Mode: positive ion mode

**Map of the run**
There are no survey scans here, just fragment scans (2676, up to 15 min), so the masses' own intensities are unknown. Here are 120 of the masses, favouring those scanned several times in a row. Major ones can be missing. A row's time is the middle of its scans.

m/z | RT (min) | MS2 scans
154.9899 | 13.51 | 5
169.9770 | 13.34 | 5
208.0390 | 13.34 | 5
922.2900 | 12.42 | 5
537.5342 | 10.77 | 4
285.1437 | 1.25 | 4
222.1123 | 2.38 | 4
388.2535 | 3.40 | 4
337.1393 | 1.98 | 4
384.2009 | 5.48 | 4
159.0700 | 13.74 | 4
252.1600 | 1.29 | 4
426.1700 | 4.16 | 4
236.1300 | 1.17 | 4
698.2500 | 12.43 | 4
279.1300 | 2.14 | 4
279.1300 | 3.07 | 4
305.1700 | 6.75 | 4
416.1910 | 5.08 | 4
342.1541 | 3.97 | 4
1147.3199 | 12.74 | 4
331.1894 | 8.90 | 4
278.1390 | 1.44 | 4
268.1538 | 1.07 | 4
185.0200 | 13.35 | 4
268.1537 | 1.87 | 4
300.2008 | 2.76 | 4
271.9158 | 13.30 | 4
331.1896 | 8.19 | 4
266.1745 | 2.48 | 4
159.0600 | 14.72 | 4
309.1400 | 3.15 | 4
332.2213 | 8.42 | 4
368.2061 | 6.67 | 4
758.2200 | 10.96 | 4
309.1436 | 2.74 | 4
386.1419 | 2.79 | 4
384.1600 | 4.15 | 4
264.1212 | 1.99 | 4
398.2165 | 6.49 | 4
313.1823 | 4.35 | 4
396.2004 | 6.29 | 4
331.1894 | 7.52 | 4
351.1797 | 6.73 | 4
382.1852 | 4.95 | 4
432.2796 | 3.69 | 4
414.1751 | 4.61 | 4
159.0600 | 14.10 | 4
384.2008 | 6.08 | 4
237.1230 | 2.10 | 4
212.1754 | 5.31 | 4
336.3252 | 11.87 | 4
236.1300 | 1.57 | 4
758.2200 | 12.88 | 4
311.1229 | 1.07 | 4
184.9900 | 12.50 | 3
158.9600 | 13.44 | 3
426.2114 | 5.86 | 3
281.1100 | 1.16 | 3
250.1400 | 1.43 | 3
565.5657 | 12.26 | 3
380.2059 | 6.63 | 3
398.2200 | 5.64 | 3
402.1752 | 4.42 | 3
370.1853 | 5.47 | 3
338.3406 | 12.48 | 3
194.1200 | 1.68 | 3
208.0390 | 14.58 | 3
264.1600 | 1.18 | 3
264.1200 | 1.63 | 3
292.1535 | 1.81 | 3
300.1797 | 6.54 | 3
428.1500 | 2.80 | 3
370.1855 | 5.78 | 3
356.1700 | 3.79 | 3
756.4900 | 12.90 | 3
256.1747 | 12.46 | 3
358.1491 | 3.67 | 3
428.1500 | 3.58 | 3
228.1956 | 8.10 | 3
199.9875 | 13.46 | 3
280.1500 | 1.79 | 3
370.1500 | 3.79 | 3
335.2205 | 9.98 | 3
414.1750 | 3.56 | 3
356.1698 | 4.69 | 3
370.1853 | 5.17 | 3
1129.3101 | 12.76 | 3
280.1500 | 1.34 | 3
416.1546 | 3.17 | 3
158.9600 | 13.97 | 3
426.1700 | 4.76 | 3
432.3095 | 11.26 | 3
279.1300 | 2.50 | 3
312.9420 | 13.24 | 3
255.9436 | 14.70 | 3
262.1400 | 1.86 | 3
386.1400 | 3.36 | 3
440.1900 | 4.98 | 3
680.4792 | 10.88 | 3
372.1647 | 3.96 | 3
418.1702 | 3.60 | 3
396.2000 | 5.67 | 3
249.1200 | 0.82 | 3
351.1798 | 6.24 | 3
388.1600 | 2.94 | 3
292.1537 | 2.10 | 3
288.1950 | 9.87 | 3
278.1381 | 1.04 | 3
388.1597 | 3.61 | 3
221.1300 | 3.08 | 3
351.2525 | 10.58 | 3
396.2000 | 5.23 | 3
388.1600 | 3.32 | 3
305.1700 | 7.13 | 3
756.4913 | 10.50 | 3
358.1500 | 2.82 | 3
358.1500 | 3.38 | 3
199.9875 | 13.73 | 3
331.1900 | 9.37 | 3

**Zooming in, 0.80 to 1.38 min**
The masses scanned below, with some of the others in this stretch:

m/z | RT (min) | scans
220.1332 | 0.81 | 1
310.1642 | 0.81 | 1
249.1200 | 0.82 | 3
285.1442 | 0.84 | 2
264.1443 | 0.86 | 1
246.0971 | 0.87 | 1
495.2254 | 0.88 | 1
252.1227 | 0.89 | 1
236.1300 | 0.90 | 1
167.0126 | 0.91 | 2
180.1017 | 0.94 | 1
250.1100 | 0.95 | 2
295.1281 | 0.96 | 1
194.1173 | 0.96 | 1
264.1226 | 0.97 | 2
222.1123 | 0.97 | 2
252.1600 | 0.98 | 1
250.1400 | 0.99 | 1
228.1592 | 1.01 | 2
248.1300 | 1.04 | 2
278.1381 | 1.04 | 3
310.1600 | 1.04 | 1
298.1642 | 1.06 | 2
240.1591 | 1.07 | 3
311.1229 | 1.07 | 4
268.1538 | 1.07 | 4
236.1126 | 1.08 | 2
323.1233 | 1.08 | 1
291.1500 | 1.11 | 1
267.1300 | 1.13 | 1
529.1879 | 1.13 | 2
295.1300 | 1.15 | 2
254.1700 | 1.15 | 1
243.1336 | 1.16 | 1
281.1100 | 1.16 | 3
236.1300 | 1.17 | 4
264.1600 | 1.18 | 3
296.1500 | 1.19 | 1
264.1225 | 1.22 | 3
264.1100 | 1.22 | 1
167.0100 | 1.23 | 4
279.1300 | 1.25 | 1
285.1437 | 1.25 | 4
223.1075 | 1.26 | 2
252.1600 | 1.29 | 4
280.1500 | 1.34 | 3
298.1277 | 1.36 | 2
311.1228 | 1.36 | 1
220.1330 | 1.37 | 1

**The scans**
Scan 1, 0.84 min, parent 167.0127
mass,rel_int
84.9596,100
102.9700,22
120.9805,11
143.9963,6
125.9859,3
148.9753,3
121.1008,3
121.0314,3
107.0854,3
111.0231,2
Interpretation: Reads as inorganic or metal-containing ion.

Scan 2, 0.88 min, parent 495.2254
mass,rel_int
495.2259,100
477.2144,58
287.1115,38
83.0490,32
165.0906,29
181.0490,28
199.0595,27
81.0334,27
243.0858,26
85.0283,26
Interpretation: Mass differences fit H2O to 477.2144. Fragments with one fitting formula: 85.0283 C4H5O2+, 83.0490 C5H7O+, 81.0334 C5H5O+. Candidate ion formulas, none certain: C22H39O10S+ 0.86.

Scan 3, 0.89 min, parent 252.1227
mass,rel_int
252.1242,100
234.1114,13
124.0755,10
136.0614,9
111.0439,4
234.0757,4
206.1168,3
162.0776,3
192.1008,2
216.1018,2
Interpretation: Mass differences fit H2O to 234.1114, 2 H2O to 216.1018, CH2O2 to 206.1168, C2H4O2 to 192.1008. Fragments with one fitting formula: 136.0614 C5H6N5+, 124.0755 C7H10NO+, 111.0439 C6H7O2+. Often a marker: 136.0614 (protonated adenine); isomers are possible.

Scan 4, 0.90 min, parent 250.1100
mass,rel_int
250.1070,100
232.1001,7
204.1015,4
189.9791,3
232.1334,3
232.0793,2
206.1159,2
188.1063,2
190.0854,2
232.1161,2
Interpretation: Mass differences fit H2O to 232.1001.

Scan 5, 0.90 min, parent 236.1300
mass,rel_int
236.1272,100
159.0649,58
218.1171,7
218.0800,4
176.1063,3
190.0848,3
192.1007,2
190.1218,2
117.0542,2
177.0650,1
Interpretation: Ion C13H18NO3+, likely [M+H]+ of C13H17NO3; structure open.

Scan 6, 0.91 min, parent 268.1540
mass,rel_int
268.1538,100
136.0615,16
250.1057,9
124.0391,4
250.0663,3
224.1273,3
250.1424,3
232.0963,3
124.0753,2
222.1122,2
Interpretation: Mass differences fit H2O to 250.1424, C2H6O to 222.1122. Best ion formula, uncertain: C14H22NO4+. This scan alone may not settle the call.

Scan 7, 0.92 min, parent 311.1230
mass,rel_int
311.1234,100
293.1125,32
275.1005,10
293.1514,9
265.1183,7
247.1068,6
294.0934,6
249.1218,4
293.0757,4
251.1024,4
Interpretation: Mass differences fit H2O to 293.1125, CH2O2 to 265.1183, C2H4O2 to 251.1024, CH2O2 + H2O to 247.1068. Ion C14H19N2O6+, likely [M+H]+ of C14H18N2O6; structure open.

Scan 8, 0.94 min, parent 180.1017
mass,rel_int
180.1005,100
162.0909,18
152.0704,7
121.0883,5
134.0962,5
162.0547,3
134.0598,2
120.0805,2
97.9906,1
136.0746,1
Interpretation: Ion C10H14NO2+, likely [M+H]+ of C10H13NO2; structure open.

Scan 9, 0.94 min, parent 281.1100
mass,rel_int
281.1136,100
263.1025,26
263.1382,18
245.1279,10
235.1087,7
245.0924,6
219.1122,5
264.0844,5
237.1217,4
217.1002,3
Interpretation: Mass differences fit NH3 to 264.0844. Best ion formula, uncertain: C13H17N2O5+.

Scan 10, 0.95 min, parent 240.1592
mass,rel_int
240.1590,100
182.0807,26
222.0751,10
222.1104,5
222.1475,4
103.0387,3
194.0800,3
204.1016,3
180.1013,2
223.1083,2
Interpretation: Mass differences fit H2O to 222.1475. Best ion formula, uncertain: C13H22NO3+.

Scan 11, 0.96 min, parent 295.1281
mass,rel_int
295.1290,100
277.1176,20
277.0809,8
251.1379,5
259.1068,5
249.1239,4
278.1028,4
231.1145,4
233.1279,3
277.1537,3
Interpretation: The ion is C14H19N2O5+.

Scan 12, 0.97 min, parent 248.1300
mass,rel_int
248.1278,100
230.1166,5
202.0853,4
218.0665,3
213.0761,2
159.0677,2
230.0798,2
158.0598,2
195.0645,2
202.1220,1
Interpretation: Reads as calcium adduct ion (CaC11H23NONa+).

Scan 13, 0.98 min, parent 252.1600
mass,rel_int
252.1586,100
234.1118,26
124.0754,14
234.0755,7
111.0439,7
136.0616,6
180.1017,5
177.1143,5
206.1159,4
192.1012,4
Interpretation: Best ion formula, uncertain: C14H22NO3+.

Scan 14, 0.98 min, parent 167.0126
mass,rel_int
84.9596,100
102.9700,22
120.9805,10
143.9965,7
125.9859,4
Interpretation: Reads as inorganic or metal-containing ion.

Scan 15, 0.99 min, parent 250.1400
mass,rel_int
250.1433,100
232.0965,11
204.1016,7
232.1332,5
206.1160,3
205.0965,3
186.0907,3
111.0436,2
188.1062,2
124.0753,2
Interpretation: Fragments with one fitting formula: 124.0753 C7H10NO+, 111.0436 C6H7O2+.

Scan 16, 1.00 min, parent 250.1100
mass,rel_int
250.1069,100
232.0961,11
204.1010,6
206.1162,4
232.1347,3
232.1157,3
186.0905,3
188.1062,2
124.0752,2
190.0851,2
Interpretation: Reads as calcium adduct ion (CaC10H18N4O+).

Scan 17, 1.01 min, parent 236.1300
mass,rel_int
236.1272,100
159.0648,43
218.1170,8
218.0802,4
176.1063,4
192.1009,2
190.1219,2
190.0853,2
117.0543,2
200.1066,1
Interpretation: Ion C13H18NO3+, likely [M+H]+ of C13H17NO3; structure open.

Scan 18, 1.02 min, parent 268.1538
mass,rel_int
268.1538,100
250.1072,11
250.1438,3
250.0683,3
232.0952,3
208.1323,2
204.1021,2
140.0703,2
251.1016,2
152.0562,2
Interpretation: Mass differences fit H2O to 250.1438, C2H4O2 to 208.1323. The ion is C14H22NO4+.

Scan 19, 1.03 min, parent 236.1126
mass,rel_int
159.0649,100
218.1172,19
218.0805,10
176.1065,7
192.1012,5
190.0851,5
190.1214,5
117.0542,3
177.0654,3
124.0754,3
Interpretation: Likely triacetin, CC(=O)OCC(COC(C)=O)OC(C)=O (C9H14O6, [M+NH4]+).
Ranked candidates for C9H14O6 [M+NH4]+:
  triacetin, CC(=O)OCC(COC(C)=O)OC(C)=O: 0.81
  1,1-diacetyloxypropan-2-yl acetate, CC(=O)OC(C)C(OC(C)=O)OC(C)=O: 0.04
  something else: 0.15

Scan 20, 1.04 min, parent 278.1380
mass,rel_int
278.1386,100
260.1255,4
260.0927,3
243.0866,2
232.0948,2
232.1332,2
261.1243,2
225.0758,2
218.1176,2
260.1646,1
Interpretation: Mass differences fit CH2O2 to 232.1332, C2H4O2 to 218.1176. The ion is C15H20NO4+.

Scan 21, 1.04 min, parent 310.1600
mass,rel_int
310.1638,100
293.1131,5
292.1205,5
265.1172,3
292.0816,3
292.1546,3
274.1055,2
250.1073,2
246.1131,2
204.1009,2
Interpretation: Unknown.

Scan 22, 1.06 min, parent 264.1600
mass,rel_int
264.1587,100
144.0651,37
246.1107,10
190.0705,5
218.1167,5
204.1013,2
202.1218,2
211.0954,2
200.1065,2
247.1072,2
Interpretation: Best ion formula, uncertain: C15H22NO3+. This scan alone may not settle the call.

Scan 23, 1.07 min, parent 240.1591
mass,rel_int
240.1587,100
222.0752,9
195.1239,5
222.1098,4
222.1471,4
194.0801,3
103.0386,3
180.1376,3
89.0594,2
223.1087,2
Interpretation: Mass differences fit C2H4O2 to 180.1376. Best ion formula, uncertain: C13H22NO3+. This scan alone may not settle the call.

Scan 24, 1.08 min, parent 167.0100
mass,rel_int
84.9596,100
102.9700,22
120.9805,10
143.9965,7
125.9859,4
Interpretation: Reads as calcium adduct ion (CaC3H8N2O2Na+).

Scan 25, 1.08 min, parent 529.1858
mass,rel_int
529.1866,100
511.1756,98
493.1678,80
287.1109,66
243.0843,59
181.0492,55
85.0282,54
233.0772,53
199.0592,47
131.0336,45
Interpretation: Mass differences fit H2O to 511.1756. Fragments with one fitting formula: 131.0336 C5H7O4+, 85.0282 C4H5O2+.

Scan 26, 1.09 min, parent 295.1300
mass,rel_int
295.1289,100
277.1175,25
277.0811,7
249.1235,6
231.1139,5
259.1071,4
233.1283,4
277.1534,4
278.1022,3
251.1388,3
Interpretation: Mass differences fit CH2O2 to 249.1235, CH2O2 + H2O to 231.1139.

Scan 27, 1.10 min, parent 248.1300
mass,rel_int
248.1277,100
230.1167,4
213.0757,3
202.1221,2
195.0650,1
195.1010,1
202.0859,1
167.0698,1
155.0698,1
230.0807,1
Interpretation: Reads as calcium adduct ion (CaC11H23NONa+).

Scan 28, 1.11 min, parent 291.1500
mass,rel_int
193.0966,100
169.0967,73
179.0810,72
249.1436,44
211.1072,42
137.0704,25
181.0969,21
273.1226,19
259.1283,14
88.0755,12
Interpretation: Fragments with one fitting formula: 169.0967 C8H13N2O2+, 88.0755 C4H10NO+.

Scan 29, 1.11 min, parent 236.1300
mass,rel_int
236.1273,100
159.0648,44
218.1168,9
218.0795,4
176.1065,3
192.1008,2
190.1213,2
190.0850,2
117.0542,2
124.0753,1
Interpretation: Ion C13H18NO3+, likely [M+H]+ of C13H17NO3; structure open.

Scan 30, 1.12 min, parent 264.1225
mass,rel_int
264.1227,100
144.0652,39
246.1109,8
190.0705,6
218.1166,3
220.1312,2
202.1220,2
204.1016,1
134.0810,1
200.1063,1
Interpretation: Mass differences fit H2O to 246.1109. Ion C14H18NO4+, likely [M+H]+ of C14H17NO4; structure open.
Ranked candidates for C14H17NO4 [M+H]+:
  2-morpholin-4-yl-4-oxo-4-phenylbutanoic acid, O=C(CC(C(=O)O)N1CCOCC1)c1ccccc1: 0.31
  something else: 0.69

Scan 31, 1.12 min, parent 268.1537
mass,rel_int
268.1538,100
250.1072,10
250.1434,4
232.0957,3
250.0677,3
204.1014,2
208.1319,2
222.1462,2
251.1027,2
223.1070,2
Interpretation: Mass differences fit H2O to 250.1434, C2H4O2 to 208.1319. The ion is C14H22NO4+.

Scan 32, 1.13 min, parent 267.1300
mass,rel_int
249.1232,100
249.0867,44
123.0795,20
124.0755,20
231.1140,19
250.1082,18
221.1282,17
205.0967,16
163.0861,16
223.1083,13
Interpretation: Reads as calcium adduct ion (CaC10H27O3S+).

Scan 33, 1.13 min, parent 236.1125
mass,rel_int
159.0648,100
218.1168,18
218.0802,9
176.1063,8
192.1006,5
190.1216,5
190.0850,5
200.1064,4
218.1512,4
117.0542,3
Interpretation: Likely triacetin, CC(=O)OCC(COC(C)=O)OC(C)=O (C9H14O6, [M+NH4]+).
Ranked candidates for C9H14O6 [M+NH4]+:
  triacetin, CC(=O)OCC(COC(C)=O)OC(C)=O: 0.80
  1,1-diacetyloxypropan-2-yl acetate, CC(=O)OC(C)C(OC(C)=O)OC(C)=O: 0.04
  something else: 0.16

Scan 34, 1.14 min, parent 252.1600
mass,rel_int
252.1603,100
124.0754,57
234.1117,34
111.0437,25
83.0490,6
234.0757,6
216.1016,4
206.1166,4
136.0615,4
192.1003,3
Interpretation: Best ion formula, uncertain: C14H22NO3+.

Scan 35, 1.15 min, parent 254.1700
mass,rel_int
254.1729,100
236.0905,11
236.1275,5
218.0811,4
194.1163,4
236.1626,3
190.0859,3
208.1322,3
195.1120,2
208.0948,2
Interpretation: Unassigned.

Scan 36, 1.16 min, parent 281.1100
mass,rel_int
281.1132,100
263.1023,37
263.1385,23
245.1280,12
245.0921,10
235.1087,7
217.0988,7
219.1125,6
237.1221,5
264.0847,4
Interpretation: Best ion formula, uncertain: C13H17N2O5+.

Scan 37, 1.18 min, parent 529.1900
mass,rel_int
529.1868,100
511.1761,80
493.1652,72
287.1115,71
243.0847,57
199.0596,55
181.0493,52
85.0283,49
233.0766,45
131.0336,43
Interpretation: Fragments with one fitting formula: 131.0336 C5H7O4+, 85.0283 C4H5O2+.

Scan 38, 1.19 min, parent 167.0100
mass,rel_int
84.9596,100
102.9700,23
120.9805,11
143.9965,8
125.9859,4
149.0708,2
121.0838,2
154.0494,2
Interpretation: Reads as calcium adduct ion (CaC3H8N2O2Na+).

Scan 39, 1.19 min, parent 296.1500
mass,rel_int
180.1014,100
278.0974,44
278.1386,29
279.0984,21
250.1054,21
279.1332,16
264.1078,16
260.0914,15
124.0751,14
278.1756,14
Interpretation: Mass differences fit H2O to 278.1386. Best ion formula, uncertain: C15H22NO5+.

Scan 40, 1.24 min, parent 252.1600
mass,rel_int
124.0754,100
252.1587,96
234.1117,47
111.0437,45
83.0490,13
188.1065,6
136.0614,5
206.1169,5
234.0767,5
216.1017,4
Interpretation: Best ion formula, uncertain: C14H22NO3+.

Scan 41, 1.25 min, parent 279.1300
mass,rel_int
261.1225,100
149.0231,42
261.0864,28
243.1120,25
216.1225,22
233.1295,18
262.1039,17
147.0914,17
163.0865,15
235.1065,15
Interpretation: Mass differences fit NH3 to 262.1039.

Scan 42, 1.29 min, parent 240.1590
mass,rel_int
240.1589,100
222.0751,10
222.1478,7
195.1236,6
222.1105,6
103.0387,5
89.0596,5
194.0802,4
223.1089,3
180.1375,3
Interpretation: Mass differences fit H2O to 222.1478, C2H4O2 to 180.1375. The ion is C13H22NO3+. This scan alone may not settle the call.

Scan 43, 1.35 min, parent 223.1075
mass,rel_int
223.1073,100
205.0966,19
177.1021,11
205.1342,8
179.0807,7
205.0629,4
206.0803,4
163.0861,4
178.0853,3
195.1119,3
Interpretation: Mass differences fit NH3 to 206.0803, H2O to 205.0966, CH2O2 to 177.1021, C2H4O2 to 163.0861. Ion C11H15N2O3+, likely [M+H]+ of C11H14N2O3; structure open.

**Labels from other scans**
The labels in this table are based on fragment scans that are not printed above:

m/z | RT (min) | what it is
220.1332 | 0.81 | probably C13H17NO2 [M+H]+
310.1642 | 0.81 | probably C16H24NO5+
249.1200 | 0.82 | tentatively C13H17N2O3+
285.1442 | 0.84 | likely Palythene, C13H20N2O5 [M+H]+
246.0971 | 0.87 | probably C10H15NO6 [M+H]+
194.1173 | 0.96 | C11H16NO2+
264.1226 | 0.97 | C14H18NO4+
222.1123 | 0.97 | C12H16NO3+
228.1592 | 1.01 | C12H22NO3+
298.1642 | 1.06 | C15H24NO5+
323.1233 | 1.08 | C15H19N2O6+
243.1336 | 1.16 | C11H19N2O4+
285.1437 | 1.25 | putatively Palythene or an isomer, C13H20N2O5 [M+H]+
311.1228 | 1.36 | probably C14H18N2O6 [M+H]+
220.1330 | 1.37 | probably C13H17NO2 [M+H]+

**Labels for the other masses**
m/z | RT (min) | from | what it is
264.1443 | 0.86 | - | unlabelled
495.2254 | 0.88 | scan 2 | unlabelled
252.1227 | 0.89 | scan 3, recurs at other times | unlabelled (perhaps background, or a peak's tail)
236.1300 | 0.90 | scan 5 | probably C13H17NO3 [M+H]+
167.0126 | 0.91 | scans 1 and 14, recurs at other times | probably an inorganic or metal-containing ion (perhaps background, or a peak's tail)
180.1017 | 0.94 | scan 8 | probably C10H13NO2 [M+H]+
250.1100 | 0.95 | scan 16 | probably a calcium adduct ion
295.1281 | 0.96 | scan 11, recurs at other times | C14H19N2O5+ (perhaps background, or a peak's tail)
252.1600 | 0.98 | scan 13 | tentatively C14H22NO3+
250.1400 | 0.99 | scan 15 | unlabelled
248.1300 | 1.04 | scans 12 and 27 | probably a calcium adduct ion
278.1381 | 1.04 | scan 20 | C15H20NO4+
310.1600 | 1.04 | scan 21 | unlabelled
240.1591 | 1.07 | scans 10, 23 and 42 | tentatively C13H22NO3+
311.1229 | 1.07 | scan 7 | probably C14H18N2O6 [M+H]+
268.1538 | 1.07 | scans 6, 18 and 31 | tentatively C14H22NO4+
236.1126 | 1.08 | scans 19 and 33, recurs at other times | likely triacetin, C9H14O6 [M+NH4]+ (perhaps background, or a peak's tail)
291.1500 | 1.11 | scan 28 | unlabelled
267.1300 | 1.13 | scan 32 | probably a calcium adduct ion
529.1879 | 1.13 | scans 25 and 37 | unlabelled
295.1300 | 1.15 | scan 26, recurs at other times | unlabelled (perhaps background, or a peak's tail)
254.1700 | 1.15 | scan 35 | unlabelled
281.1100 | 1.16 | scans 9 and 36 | tentatively C13H17N2O5+
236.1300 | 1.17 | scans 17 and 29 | probably C13H17NO3 [M+H]+
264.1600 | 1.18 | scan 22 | tentatively C15H22NO3+
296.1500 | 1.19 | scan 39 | tentatively C15H22NO5+
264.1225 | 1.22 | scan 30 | probably C14H17NO4 [M+H]+
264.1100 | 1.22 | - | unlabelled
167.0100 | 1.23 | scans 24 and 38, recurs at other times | probably a calcium adduct ion (perhaps background, or a peak's tail)
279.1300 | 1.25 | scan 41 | unlabelled
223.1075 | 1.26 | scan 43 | probably C11H14N2O3 [M+H]+
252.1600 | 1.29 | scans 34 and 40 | tentatively C14H22NO3+
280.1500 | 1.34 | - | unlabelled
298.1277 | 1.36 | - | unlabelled